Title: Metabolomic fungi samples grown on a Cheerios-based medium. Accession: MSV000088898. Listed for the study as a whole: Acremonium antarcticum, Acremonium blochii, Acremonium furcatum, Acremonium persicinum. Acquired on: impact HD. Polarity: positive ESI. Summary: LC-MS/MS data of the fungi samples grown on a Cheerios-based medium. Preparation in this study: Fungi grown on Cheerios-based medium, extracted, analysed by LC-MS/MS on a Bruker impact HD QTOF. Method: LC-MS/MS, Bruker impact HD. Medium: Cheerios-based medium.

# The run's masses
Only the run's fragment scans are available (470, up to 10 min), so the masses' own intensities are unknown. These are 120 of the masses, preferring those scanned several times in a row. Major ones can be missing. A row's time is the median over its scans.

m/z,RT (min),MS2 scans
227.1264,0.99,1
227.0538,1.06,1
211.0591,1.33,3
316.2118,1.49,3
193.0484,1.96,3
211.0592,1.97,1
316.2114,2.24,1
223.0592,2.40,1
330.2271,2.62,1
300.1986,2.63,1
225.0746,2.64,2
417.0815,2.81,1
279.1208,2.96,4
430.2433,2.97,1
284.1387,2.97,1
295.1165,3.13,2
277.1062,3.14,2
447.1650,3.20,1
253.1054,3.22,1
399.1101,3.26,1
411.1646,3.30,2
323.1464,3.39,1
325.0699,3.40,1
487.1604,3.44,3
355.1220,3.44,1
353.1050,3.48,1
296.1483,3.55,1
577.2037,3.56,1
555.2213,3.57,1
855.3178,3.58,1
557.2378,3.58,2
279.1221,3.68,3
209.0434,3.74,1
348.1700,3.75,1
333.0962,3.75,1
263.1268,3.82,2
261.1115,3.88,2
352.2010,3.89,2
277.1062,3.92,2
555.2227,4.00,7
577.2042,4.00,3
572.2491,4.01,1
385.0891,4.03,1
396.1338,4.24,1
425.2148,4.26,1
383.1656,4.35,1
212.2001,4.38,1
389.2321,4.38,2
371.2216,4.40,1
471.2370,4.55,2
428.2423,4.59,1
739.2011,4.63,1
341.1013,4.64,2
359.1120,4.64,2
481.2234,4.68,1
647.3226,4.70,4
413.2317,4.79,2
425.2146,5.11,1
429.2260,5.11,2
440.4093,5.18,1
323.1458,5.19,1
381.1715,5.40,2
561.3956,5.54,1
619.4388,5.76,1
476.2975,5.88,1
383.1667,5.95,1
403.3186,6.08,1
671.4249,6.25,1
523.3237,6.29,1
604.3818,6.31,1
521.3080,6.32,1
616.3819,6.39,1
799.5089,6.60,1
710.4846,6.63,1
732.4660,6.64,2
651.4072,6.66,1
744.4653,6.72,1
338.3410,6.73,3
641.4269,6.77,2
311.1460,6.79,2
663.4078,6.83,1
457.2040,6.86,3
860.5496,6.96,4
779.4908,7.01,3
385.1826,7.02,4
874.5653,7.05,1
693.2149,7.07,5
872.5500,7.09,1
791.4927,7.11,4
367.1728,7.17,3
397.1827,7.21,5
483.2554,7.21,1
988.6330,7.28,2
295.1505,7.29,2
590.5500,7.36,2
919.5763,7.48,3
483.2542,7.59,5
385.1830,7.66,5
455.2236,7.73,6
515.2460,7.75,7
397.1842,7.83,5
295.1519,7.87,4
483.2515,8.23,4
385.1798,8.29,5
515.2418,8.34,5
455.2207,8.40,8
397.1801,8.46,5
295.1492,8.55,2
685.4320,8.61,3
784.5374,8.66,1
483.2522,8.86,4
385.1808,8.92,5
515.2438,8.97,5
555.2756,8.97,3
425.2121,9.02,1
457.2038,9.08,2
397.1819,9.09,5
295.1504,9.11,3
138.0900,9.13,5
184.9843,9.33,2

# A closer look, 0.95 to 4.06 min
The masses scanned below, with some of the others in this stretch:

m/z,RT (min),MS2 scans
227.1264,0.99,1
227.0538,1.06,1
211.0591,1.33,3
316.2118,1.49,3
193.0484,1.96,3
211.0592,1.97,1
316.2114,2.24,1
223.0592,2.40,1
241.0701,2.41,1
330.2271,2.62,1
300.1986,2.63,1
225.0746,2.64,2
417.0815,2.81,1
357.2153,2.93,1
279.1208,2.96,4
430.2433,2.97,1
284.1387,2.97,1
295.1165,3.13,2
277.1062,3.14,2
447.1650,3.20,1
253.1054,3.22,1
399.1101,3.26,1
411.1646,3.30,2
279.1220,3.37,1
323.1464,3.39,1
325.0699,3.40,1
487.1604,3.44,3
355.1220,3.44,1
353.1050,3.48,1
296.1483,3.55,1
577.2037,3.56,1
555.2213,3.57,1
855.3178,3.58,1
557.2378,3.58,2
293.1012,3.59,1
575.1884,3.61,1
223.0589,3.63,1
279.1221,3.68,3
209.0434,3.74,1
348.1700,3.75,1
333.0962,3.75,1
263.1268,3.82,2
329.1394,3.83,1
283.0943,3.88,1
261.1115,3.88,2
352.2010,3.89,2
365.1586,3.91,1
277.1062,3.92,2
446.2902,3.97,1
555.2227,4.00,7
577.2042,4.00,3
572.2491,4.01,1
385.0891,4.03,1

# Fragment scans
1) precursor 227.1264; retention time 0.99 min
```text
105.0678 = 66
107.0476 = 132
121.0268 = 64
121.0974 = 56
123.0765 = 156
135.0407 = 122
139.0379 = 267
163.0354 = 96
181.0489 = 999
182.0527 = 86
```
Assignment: Tentative composition C12H19O4+. The call may need more than this one scan. Much of the strong signal is not assigned to this ion.

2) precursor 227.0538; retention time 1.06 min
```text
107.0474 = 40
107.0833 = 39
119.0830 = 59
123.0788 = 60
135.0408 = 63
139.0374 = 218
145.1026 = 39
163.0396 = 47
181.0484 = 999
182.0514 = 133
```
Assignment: Tentative composition C10H11O6+.
Peak formulas, by exact mass:
m/z 107.0474 C7H7O+
m/z 139.0374 C7H7O3+ (C3H4O3 lost)
m/z 181.0484 C9H9O4+ (CH2O2 lost)

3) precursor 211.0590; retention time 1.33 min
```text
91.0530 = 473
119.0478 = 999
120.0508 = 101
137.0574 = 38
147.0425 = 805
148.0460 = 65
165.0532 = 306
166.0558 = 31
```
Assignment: C10H11O5+; most likely C10H10O5 as [M+H]+. No structure assigned.
Peak formulas, by exact mass:
m/z 91.0530 C7H7+
m/z 119.0478 C8H7O+ (C2H4O4 lost)
m/z 147.0425 C9H7O2+ (CH2O2 + H2O lost)
m/z 165.0532 C9H9O3+ (CH2O2 lost)

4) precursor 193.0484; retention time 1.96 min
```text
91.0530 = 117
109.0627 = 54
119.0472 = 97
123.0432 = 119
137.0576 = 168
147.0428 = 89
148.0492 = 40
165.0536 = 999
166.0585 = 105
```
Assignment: The ion is C10H9O4+.
Peak formulas, by exact mass:
m/z 91.0530 C7H7+
m/z 109.0627 C7H9O+ (C3O3 lost)
m/z 119.0472 C8H7O+ (C2H2O3 lost)
m/z 137.0576 C8H9O2+ (C2O2 lost)
m/z 147.0428 C9H7O2+ (CH2O2 lost)
m/z 165.0536 C9H9O3+ (CO lost)

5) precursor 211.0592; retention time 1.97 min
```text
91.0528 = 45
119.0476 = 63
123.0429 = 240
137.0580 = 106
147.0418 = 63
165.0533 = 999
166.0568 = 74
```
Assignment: C10H11O5+; most likely C10H10O5 as [M+H]+. No structure assigned. Likely class: Benzene and substituted derivatives.
Peak formulas, by exact mass:
m/z 91.0528 C7H7+
m/z 119.0476 C8H7O+ (C2H4O4 lost)
m/z 137.0580 C8H9O2+ (C2H2O3 lost)
m/z 147.0418 C9H7O2+ (CH2O2 + H2O lost)
m/z 165.0533 C9H9O3+ (CH2O2 lost)

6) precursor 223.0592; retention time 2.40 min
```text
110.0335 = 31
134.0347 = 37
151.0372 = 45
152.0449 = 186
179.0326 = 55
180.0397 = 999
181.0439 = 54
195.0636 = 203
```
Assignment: Tentative composition C11H11O5+.
Peak formulas, by exact mass:
m/z 151.0372 C8H7O3+ (C3H4O2 lost)
m/z 179.0326 C9H7O4+ (C2H4O lost)
m/z 195.0636 C10H11O4+ (CO lost)

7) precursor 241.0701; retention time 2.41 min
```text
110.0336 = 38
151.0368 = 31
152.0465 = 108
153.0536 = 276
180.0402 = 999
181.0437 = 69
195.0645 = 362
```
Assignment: Level 3: related to the [M+H]+ ion of 46-dimethylcurvulinic acid, CC(=O)c1c(O)c(C)c(O)c(C)c1CC(=O)O, with +O -CH2 (+1.9793 Da). That gives C11H12O6 ([M+H]+). The link is tentative.
Peak formulas, by exact mass:
m/z 151.0368 C8H7O3+ (C3H6O3 lost)
m/z 153.0536 C8H9O3+ (C3H4O3 lost)
m/z 195.0645 C10H11O4+ (CH2O2 lost)

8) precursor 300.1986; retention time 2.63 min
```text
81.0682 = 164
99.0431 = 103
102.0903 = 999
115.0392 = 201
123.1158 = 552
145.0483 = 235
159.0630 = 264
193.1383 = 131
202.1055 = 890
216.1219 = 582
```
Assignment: Reads as magnesium adduct ion (MgC12H31NO4Na+).

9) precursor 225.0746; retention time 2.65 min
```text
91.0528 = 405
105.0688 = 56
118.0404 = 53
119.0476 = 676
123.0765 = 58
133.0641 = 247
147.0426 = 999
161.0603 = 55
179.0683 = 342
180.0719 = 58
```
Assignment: [M+H]+ of C11H12O5: Sinapic acid, COc1cc(C=CC(=O)O)cc(OC)c1O, or an isomer much like it.
Peak formulas, by exact mass:
m/z 91.0528 C7H7+
m/z 105.0688 C8H9+
m/z 119.0476 C8H7O+
m/z 133.0641 C9H9O+ (C2H4O4 lost)
m/z 147.0426 C9H7O2+ (C2H6O3 lost)
m/z 179.0683 C10H11O3+ (CH2O2 lost)
Possible structures for C11H12O5 [M+H]+ (probability):
Sinapic acid, COc1cc(C=CC(=O)O)cc(OC)c1O 49%
3-(3,4-dihydroxy-5-methoxyphenyl)-2-methylprop-2-enoic acid, COc1cc(C=C(C)C(=O)O)cc(O)c1O 5%
3-(4-hydroxy-2,5-dimethoxyphenyl)prop-2-enoic acid, COc1cc(C=CC(=O)O)c(OC)cc1O 4%
other 42%

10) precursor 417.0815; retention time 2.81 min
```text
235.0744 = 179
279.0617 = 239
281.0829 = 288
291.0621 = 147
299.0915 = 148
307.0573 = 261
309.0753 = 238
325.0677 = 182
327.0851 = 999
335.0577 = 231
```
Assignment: Tentative composition C20H17O10+.
Peak formulas, by exact mass:
m/z 235.0744 C16H11O2+
m/z 279.0617 C17H11O4+
m/z 291.0621 C18H11O4+
m/z 299.0915 C17H15O5+
m/z 307.0573 C18H11O5+
m/z 309.0753 C18H13O5+
m/z 325.0677 C18H13O6+ (C2H4O4 lost)
m/z 327.0851 C18H15O6+ (C2H2O4 lost)

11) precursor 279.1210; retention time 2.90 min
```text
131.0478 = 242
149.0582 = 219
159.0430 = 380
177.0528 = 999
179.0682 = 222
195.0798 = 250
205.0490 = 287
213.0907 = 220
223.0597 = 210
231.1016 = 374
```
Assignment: Tentative composition C15H19O5+.
Peak formulas, by exact mass:
m/z 131.0478 C9H7O+
m/z 149.0582 C9H9O2+
m/z 159.0430 C10H7O2+
m/z 177.0528 C10H9O3+
m/z 179.0682 C10H11O3+
m/z 195.0798 C14H11O+
m/z 205.0490 C11H9O4+ (C4H10O lost)
m/z 213.0907 C14H13O2+
m/z 223.0597 C11H11O5+ (C4H8 lost)
m/z 231.1016 C14H15O3+ (CH4O2 lost)

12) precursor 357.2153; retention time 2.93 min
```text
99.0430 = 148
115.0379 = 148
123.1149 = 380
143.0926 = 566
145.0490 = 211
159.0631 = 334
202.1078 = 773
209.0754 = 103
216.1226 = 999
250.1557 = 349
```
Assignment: Reads as magnesium adduct ion (MgC17H34N2O2Cl+).

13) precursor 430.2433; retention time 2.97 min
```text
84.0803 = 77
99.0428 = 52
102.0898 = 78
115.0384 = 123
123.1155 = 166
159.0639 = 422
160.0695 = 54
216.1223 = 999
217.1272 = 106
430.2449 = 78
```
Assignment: Likely COC(=O)CCC(=O)OCCN1C(C)(C)CC(OC(=O)CCC(=O)OC)CC1(C)C (C21H35NO8, [M+H]+).
Peak formulas, by exact mass:
m/z 84.0803 C5H10N+ tetrahydropyridinium (piperidine type)
m/z 99.0428 C5H7O2+
m/z 102.0898 C5H12NO+
m/z 115.0384 C5H7O3+ (piece *C(=O)CCC(=O)OC)
m/z 123.1155 C9H15+
m/z 159.0639 C7H11O4+ (piece *CCOC(=O)CCC(=O)OC)
m/z 216.1223 C10H18NO4+
m/z 430.2449 C21H36NO8+ (precursor)
Possible structures for C21H35NO8 [M+H]+ (probability):
COC(=O)CCC(=O)OCCN1C(C)(C)CC(OC(=O)CCC(=O)OC)CC1(C)C 78%
other 22%

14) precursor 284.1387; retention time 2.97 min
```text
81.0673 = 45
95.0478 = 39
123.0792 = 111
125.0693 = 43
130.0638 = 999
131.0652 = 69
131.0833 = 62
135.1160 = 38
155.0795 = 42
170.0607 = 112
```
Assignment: [M+H]+ of C16H17N3O2: cyclo(L-Trp-L-Pro), O=C1NC(Cc2c[nH]c3ccccc23)C(=O)N2CCCC12, or an isomer much like it. Likely class: Carboxylic acids and derivatives.
Peak formulas, by exact mass:
m/z 123.0792 C8H11O+
m/z 125.0693 C6H9N2O+
m/z 130.0638 C9H8N+
m/z 131.0833 C10H11+
m/z 155.0795 C7H11N2O2+

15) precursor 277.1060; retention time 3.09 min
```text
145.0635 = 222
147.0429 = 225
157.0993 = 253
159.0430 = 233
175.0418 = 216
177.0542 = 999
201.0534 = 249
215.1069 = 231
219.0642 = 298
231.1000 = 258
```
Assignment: C15H17O5+; most likely C15H16O5 as [M+H]+. No structure assigned.
Peak formulas, by exact mass:
m/z 145.0635 C10H9O+
m/z 147.0429 C9H7O2+
m/z 157.0993 C12H13+
m/z 159.0430 C10H7O2+
m/z 177.0542 C10H9O3+
m/z 201.0534 C12H9O3+ (C3H8O2 lost)
m/z 219.0642 C12H11O4+ (C3H6O lost)
m/z 231.1000 C14H15O3+ (CH2O2 lost)
Possible structures for C15H16O5 [M+H]+ (probability):
Fuscin, CC1OC(=O)C=C2C3=C(OC(C)(C)CC3)C(=O)C(O)=C21 45%
Secofuscin, CC(C)=CCC1=C(O)C(=O)C(O)=C2C1=CC(=O)OC2C 8%
other 47%

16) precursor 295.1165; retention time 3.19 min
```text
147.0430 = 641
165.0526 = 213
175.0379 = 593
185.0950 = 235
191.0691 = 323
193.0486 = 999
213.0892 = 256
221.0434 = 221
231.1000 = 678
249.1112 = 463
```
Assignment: C15H19O6+; most likely C15H18O6 as [M+H]+. No structure assigned.
Peak formulas, by exact mass:
m/z 147.0430 C9H7O2+
m/z 165.0526 C9H9O3+
m/z 175.0379 C10H7O3+
m/z 185.0950 C13H13O+
m/z 191.0691 C11H11O3+
m/z 193.0486 C10H9O4+
m/z 213.0892 C14H13O2+
m/z 221.0434 C11H9O5+ (C4H10O lost)
m/z 231.1000 C14H15O3+ (CH2O2 + H2O lost)
m/z 249.1112 C14H17O4+ (CH2O2 lost)

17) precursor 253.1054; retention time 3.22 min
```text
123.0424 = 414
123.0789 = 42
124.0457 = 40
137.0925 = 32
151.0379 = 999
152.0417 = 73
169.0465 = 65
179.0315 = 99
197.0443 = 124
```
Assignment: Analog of 4-hydroxy-3-(3-methylbut-2-enyl)benzoic acid (CC(C)=CCc1cc(C(=O)O)ccc1O); mass difference +46.0055, +CH2O2. Ion C13H17O5+, neutral C13H16O5. Treat the relationship as a lead only.
Peak formulas, by exact mass:
m/z 151.0379 C8H7O3+
m/z 179.0315 C9H7O4+ (C4H10O lost)
m/z 197.0443 C9H9O5+ (C4H8 lost)

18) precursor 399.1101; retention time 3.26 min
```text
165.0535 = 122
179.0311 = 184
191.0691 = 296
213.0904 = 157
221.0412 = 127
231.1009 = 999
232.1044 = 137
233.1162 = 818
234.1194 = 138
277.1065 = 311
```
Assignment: Tentative formulas, best first: C20H20N2O5P+, score 0.16. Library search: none.

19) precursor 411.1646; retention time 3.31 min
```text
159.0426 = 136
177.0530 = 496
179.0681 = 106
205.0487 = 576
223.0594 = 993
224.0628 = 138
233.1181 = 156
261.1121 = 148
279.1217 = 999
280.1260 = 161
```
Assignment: C20H27O9+; most likely C20H26O9 as [M+H]+. No structure assigned.
Peak formulas, by exact mass:
m/z 159.0426 C10H7O2+
m/z 177.0530 C10H9O3+
m/z 179.0681 C10H11O3+
m/z 205.0487 C11H9O4+
m/z 223.0594 C11H11O5+
m/z 261.1121 C15H17O4+
m/z 279.1217 C15H19O5+

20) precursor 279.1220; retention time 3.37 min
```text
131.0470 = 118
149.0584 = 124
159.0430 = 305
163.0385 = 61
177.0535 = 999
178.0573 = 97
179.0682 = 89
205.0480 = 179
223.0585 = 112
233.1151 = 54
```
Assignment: C15H19O5+; most likely C15H18O5 as [M+H]+. No structure assigned.
Peak formulas, by exact mass:
m/z 131.0470 C9H7O+
m/z 149.0584 C9H9O2+
m/z 159.0430 C10H7O2+
m/z 163.0385 C9H7O3+
m/z 177.0535 C10H9O3+
m/z 179.0682 C10H11O3+
m/z 205.0480 C11H9O4+ (C4H10O lost)
m/z 223.0585 C11H11O5+ (C4H8 lost)
m/z 233.1151 C14H17O3+ (CH2O2 lost)

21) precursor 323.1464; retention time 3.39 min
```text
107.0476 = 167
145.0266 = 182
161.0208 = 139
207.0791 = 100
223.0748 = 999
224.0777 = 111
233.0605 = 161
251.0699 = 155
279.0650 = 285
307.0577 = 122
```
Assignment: Tentative composition C17H23O6+. A better scan would help confirm this.
Peak formulas, by exact mass:
m/z 107.0476 C7H7O+
m/z 145.0266 C9H5O2+
m/z 161.0208 C9H5O3+
m/z 207.0791 C15H11O+
m/z 223.0748 C15H11O2+

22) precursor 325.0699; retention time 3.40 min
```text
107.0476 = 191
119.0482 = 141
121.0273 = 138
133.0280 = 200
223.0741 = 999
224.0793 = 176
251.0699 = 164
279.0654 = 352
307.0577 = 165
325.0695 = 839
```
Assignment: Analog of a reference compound (O=C1OC(=Cc2ccc(O)cc2)C(=O)C1c1ccc(O)cc1); mass difference +27.9949, +CO. So [M+H]+ of C18H12O6. The link is tentative.
Peak formulas, by exact mass:
m/z 107.0476 C7H7O+
m/z 119.0482 C8H7O+
m/z 121.0273 C7H5O2+
m/z 133.0280 C8H5O2+
m/z 223.0741 C15H11O2+
m/z 251.0699 C16H11O3+ (C2H2O3 lost)
m/z 279.0654 C17H11O4+ (CH2O2 lost)
m/z 307.0577 C18H11O5+ (H2O lost)
m/z 325.0695 C18H13O6+ (precursor)

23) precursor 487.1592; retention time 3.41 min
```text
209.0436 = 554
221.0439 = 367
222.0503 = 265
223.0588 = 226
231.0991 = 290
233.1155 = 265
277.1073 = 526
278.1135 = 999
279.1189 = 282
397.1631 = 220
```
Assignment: Tentative formulas, best first: C17H31N2O12S+, score 0.13. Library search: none.

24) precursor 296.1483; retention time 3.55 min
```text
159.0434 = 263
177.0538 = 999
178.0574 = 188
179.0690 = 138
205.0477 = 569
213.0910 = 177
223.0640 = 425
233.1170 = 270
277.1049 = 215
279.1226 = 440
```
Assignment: Tentative composition C15H22NO5+.
Peak formulas, by exact mass:
m/z 159.0434 C10H7O2+
m/z 177.0538 C10H9O3+
m/z 179.0690 C10H11O3+
m/z 213.0910 C14H13O2+
m/z 233.1170 C14H17O3+ (CH5NO2 lost)
m/z 279.1226 C15H19O5+ (NH3 lost)

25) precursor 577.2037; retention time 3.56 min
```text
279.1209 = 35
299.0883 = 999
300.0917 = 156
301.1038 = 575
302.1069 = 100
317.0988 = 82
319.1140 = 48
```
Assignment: Tentative formulas, best first: C30H34NaO10+, score 0.20; C32H33O10+, score 0.10; C27H33N2O12+, score 0.09. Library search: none.

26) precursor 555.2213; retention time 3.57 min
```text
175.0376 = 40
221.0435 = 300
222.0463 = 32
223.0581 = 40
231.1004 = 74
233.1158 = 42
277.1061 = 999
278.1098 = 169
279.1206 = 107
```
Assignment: Tentative formulas, best first: C28H36NaO10+, score 0.11. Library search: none.

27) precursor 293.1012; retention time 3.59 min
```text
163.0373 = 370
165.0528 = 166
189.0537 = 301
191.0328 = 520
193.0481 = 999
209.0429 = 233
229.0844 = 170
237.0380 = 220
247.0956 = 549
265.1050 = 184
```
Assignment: C15H17O6+; most likely C15H16O6 as [M+H]+. No structure assigned.
Peak formulas, by exact mass:
m/z 163.0373 C9H7O3+
m/z 165.0528 C9H9O3+
m/z 189.0537 C11H9O3+
m/z 191.0328 C10H7O4+
m/z 193.0481 C10H9O4+
m/z 209.0429 C10H9O5+ (C5H8O lost)
m/z 229.0844 C14H13O3+ (CH2O2 + H2O lost)
m/z 237.0380 C11H9O6+ (C4H8 lost)
m/z 247.0956 C14H15O4+ (CH2O2 lost)
m/z 265.1050 C14H17O5+ (CO lost)

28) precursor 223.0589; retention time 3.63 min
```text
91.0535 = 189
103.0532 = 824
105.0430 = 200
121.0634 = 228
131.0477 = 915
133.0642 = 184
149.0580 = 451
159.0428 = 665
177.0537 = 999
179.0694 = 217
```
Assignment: The ion is C11H11O5+.
Peak formulas, by exact mass:
m/z 91.0535 C7H7+
m/z 103.0532 C8H7+
m/z 121.0634 C8H9O+
m/z 131.0477 C9H7O+ (C2H4O4 lost)
m/z 133.0642 C9H9O+ (C2H2O4 lost)
m/z 149.0580 C9H9O2+ (C2H2O3 lost)
m/z 159.0428 C10H7O2+ (CH2O2 + H2O lost)
m/z 177.0537 C10H9O3+ (CH2O2 lost)
m/z 179.0694 C10H11O3+ (CO2 lost)

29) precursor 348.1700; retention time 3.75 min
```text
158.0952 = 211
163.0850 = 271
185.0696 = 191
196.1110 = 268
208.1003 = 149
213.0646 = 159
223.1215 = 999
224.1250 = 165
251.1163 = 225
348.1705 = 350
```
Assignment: By mass alone: 158.0952 C11H12N+. No confident formula. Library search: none.

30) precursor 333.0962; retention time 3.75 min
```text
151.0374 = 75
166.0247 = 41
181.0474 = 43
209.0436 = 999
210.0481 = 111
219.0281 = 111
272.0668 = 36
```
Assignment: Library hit: sulochrin; C17H16O7; [M+H]+; COC(=O)c1cc(O)cc(OC)c1C(=O)c1c(O)cc(C)cc1O. Belongs to Benzene and substituted derivatives.
Peak formulas, by exact mass:
m/z 151.0374 C8H7O3+ (piece *C(=O)c1c(O)cc(C)cc1O)
m/z 181.0474 C9H9O4+ (piece *c1c(OC)cc(O)cc1C(=O)OC)
m/z 209.0436 C10H9O5+ (piece *C(=O)c1c(OC)cc(O)cc1C(=O)OC)
m/z 219.0281 C11H7O5+

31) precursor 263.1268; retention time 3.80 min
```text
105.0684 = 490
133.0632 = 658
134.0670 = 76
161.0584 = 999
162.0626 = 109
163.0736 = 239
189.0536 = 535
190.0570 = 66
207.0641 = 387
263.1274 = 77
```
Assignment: C15H19O4+; most likely C15H18O4 as [M+H]+. No structure assigned. Likely class: Benzopyrans.
Peak formulas, by exact mass:
m/z 105.0684 C8H9+
m/z 133.0632 C9H9O+
m/z 161.0584 C10H9O2+
m/z 163.0736 C10H11O2+
m/z 189.0536 C11H9O3+ (C4H10O lost)
m/z 207.0641 C11H11O4+ (C4H8 lost)
m/z 263.1274 C15H19O4+ (precursor)
Possible structures for C15H18O4 [M+H]+ (probability):
CC1OC(=O)Cc2c3c(cc(O)c21)OC(C)(C)CC3 4%
CC1OC(=O)C(O)c2c1ccc1c2CCC(C)(C)O1 4%
CC1Cc2cc3c(c(O)c2C(=O)O1)CCC(C)(C)O3 3%
other 89%

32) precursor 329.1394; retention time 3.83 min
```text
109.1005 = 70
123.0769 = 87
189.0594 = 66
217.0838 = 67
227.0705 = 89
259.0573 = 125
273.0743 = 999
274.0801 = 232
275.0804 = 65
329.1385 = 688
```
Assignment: Tentative composition C19H21O5+.
Peak formulas, by exact mass:
m/z 109.1005 C8H13+
m/z 217.0838 C13H13O3+
m/z 259.0573 C14H11O5+ (C5H10 lost)
m/z 273.0743 C15H13O5+ (C4H8 lost)
m/z 329.1385 C19H21O5+ (precursor)

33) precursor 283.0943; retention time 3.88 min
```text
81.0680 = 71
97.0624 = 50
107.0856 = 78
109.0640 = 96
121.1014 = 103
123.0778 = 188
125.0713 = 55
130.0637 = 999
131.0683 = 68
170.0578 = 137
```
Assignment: The ion is C15H16NaO4+. This ion alone may not settle the call.

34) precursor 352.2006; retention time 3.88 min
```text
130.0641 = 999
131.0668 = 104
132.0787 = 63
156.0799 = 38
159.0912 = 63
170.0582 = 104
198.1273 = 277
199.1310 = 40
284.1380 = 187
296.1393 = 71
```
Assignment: Level 2: Deoxybrevianamide E | C21H25N3O2 | [M+H]+ | C=CC(C)(C)c1[nH]c2ccccc2c1CC1NC(=O)C2CCCN2C1=O. (Organic acids and derivatives > Carboxylic acids and derivatives).
Peak formulas, by exact mass:
m/z 130.0641 C9H8N+ indolylmethyl (quinolinium)
m/z 132.0787 C9H10N+
m/z 156.0799 C11H10N+
m/z 159.0912 C10H11N2+ tryptophan immonium
m/z 170.0582 C11H8NO+
m/z 198.1273 C14H16N+ (piece *Cc1c(C(C)(C)C=C)[nH]c2ccccc12)
m/z 284.1380 C16H18N3O2+ (piece *c1[nH]c2ccccc2c1CC1NC(=O)C2CCCN2C1=O)
m/z 296.1393 C17H18N3O2+ (C4H8 lost)

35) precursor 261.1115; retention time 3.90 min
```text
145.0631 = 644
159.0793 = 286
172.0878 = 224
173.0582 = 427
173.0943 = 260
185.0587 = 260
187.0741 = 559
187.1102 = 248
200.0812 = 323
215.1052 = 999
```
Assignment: The ion is C15H17O4+.
Peak formulas, by exact mass:
m/z 145.0631 C10H9O+
m/z 159.0793 C11H11O+
m/z 173.0582 C11H9O2+ (C4H8O2 lost)
m/z 173.0943 C12H13O+ (C3H4O3 lost)
m/z 185.0587 C12H9O2+ (C3H8O2 lost)
m/z 187.0741 C12H11O2+ (C3H6O2 lost)
m/z 187.1102 C13H15O+ (C2H2O3 lost)
m/z 215.1052 C14H15O2+ (CH2O2 lost)

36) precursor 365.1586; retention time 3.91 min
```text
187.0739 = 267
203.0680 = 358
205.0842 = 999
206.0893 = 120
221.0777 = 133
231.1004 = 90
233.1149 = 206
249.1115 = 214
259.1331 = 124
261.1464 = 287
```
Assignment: C19H25O7+; most likely C19H24O7 as [M+H]+. No structure assigned.
Peak formulas, by exact mass:
m/z 187.0739 C12H11O2+
m/z 203.0680 C12H11O3+
m/z 205.0842 C12H13O3+
m/z 221.0777 C12H13O4+
m/z 231.1004 C14H15O3+
m/z 233.1149 C14H17O3+
m/z 249.1115 C14H17O4+
m/z 261.1464 C16H21O3+
Possible structures for C19H24O7 [M+H]+ (probability):
Aigialomycin C, COc1cc(O)c2c(c1)C1OC1CCC(O)C(O)C=CCC(C)OC2=O 23%
COc1cc(O)c2c(c1)CCCC(O)C(O)C(=O)C=CCC(C)OC2=O 4%
other 73%

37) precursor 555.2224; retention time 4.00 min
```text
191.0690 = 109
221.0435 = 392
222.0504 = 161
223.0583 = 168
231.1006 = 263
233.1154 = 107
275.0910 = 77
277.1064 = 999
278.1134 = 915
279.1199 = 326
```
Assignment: Possibly a dimer of the ion at 278.1134. Tentative formulas, best first: C30H35O10+, score 0.34. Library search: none.

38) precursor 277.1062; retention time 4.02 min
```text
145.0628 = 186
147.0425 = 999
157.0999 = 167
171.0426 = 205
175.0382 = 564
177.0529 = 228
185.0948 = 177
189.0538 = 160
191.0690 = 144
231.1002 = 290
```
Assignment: The ion is C15H17O5+.
Peak formulas, by exact mass:
m/z 145.0628 C10H9O+
m/z 147.0425 C9H7O2+
m/z 157.0999 C12H13+
m/z 171.0426 C11H7O2+
m/z 175.0382 C10H7O3+
m/z 177.0529 C10H9O3+
m/z 185.0948 C13H13O+ (C2H4O4 lost)
m/z 189.0538 C11H9O3+ (C4H8O2 lost)
m/z 191.0690 C11H11O3+ (C4H6O2 lost)
m/z 231.1002 C14H15O3+ (CH2O2 lost)

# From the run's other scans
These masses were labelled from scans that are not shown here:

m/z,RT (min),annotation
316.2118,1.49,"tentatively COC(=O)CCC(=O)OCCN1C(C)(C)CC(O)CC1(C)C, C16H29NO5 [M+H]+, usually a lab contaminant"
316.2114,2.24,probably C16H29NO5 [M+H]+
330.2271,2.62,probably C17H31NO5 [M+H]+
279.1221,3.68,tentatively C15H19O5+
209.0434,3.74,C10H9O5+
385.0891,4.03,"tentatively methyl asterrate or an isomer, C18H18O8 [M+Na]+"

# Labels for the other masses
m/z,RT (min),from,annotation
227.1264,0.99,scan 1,tentatively C12H19O4+ (the spectrum may be mixed)
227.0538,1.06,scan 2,tentatively C10H11O6+
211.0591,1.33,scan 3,probably C10H10O5 [M+H]+
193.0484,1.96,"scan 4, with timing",probably [M+H-H2O]+ of the molecule that gives 211.0592 (C10H10O5)
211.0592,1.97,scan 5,probably C10H10O5 [M+H]+
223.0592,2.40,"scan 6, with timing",probably [M+H-H2O]+ of the molecule that gives 241.0701 (C11H12O6)
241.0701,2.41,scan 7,probably C11H12O6 [M+H]+
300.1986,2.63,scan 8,probably a magnesium adduct ion
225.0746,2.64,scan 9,"Sinapic acid or an isomer, C11H12O5 [M+H]+"
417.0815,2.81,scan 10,tentatively C20H17O10+
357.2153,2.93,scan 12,probably a magnesium adduct ion
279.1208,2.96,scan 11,tentatively C15H19O5+
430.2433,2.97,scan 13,"likely COC(=O)CCC(=O)OCCN1C(C)(C)CC(OC(=O)CCC(=O)OC)CC1(C)C, C21H35NO8 [M+H]+, usually a lab contaminant"
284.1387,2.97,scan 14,"cyclo(L-Trp-L-Pro) or an isomer, C16H17N3O2 [M+H]+"
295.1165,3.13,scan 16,probably C15H18O6 [M+H]+
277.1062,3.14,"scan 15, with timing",probably [M+H-H2O]+ of the molecule that gives 295.1165 (C15H18O6)
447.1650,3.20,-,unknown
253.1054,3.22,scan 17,C13H17O5+
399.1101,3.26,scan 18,unknown
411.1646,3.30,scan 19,probably C20H26O9 [M+H]+
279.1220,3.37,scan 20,probably C15H18O5 [M+H]+
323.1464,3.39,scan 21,tentatively C17H23O6+
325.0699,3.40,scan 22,probably C18H12O6 [M+H]+
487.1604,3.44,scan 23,unknown
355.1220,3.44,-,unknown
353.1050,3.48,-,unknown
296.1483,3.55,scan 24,tentatively C15H22NO5+
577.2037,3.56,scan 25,unknown
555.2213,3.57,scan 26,unknown
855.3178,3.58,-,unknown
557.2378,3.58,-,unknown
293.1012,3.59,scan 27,probably C15H16O6 [M+H]+
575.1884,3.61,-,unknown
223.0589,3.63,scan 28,C11H11O5+
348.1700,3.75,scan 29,unknown
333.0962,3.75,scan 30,"putatively sulochrin, C17H16O7 [M+H]+"
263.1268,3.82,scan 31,probably C15H18O4 [M+H]+
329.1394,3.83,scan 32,tentatively C19H21O5+
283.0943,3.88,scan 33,probably C15H16NaO4+
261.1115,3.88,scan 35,C15H17O4+
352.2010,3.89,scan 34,"putatively Deoxybrevianamide E, C21H25N3O2 [M+H]+"
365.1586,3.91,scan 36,probably C19H24O7 [M+H]+
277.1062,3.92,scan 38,C15H17O5+
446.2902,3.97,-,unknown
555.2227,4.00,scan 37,unknown
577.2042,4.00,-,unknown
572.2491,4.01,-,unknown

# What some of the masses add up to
- At 1.97 min, 2 masses probably come from one molecule, C10H10O5: 211.0592 [M+H]+ and 193.0484 [M+H-H2O]+.
- At 2.41 min, 2 masses probably come from one molecule, C11H12O6: 241.0701 [M+H]+ and 223.0592 [M+H-H2O]+.
- At 3.13 min, 2 masses probably come from one molecule, C15H18O6: 295.1165 [M+H]+ and 277.1062 [M+H-H2O]+.